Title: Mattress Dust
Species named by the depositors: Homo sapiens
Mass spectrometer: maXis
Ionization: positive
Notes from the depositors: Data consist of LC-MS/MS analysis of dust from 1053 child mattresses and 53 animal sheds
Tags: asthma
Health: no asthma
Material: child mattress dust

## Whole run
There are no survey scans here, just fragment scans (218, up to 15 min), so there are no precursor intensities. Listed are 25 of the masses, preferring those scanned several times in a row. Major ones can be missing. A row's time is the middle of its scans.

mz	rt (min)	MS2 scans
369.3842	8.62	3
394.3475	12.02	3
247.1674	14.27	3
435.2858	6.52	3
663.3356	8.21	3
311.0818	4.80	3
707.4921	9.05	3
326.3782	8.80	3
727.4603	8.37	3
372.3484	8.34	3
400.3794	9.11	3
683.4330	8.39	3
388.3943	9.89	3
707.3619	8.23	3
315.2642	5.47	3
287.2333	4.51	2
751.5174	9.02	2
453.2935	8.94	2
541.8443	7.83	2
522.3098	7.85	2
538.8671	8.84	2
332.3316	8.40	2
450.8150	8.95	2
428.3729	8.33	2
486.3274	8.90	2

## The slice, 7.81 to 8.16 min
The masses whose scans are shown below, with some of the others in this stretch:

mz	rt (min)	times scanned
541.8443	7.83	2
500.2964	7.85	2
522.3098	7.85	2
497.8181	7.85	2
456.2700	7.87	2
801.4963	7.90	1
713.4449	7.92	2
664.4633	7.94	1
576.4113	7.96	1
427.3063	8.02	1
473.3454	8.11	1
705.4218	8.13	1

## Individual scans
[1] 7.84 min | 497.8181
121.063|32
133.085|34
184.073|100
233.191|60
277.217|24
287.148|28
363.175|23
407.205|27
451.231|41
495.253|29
Unknown.

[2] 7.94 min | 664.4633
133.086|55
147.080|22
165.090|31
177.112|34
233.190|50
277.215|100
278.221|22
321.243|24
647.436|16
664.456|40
[M+NH4]+ of C34H62O11; best candidate, uncertain: Oxtoxynol-10, CC(C)(C)CC(C)(C)c1ccc(OCCOCCOCCOCCOCCOCCOCCOCCOCCOCCO)cc1. Confidence 0.57. Likely class: Benzene and substituted derivatives.
Peaks:
664.456: precursor
647.436: C34H63O11+ loss of NH3
321.243: C20H33O3+
277.215: C18H29O2+
233.190: C16H25O+
165.090: C10H13O2+
147.080: C10H11O+
133.086: C6H13O3+
Possible structures for C34H62O11 [M+NH4]+ (probability):
Oxtoxynol-10, CC(C)(C)CC(C)(C)c1ccc(OCCOCCOCCOCCOCCOCCOCCOCCOCCOCCO)cc1, p=57%
CCCCCCCCc1ccc(OCCOCCOCCOCCOCCOCCOCCOCCOCCOCCO)cc1, p=10%
CCCCCC(C)(C)c1ccc(OCCOCCOCCOCCOCCOCCOCCOCCOCCOCCO)cc1, p=4%
other, p=29%

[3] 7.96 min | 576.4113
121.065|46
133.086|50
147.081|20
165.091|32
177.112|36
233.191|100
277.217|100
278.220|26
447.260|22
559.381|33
[M+NH4]+ of C30H54O9; best candidate, uncertain: Anapoe-X-114, CC(C)(C)CC(C)(C)c1ccc(OCCOCCOCCOCCOCCOCCOCCOCCO)cc1. Confidence 0.59.
Peaks:
559.381: C30H55O9+ loss of NH3
447.260: C22H39O9+ loss of C8H19N
277.217: C18H29O2+
233.191: C16H25O+
165.091: C10H13O2+
147.081: C10H11O+
133.086: C6H13O3+
121.065: C8H9O+
Possible structures for C30H54O9 [M+NH4]+ (probability):
Anapoe-X-114, CC(C)(C)CC(C)(C)c1ccc(OCCOCCOCCOCCOCCOCCOCCOCCO)cc1, p=59%
other, p=41%

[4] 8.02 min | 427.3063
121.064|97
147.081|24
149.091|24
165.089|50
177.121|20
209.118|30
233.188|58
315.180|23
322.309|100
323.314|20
Ion formula probably C24H43O6+. Confidence 0.63.
Peaks:
315.180: C16H27O6+ loss of C8H16
233.188: C16H25O+ loss of C8H18O5
209.118: C12H17O3+
165.089: C10H13O2+
147.081: C10H11O+
121.064: C8H9O+
Possible structures for C24H42O6 [M+H]+ (probability):
CC(C)(C)CC(C)(C)c1ccc(OCCOCCOCCOCCOCCO)cc1, p=46%
CCCCCC(C)(C)c1ccc(OCCOCCOCCOCCOCCO)cc1, p=3%
other, p=51%

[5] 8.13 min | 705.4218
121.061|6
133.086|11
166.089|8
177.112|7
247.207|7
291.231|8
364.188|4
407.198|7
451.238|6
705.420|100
Ion formula probably C37H62NaO11+. This ion alone may not settle the call. Confidence 0.58.
Peaks:
705.420: precursor
247.207: C17H27O+
121.061: C6H10NaO+

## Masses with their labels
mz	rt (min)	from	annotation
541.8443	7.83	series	probably a PEG-type polymer or detergent, one of a series with steps of C2H4O
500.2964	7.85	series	probably a PEG-type polymer or detergent, one of a series with steps of C2H4O
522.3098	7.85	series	probably a PEG-type polymer or detergent, one of a series with steps of C2H4O
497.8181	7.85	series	probably a PEG-type polymer or detergent, one of a series with steps of C2H4O
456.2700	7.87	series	probably a PEG-type polymer or detergent, one of a series with steps of C2H4O
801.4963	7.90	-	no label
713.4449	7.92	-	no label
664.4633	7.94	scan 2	tentatively Oxtoxynol-10, C34H62O11 [M+NH4]+, usually a lab contaminant
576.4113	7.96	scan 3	tentatively Anapoe-X-114, C30H54O9 [M+NH4]+, usually a lab contaminant
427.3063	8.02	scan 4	tentatively C24H43O6+
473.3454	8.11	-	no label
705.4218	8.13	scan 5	tentatively C37H62NaO11+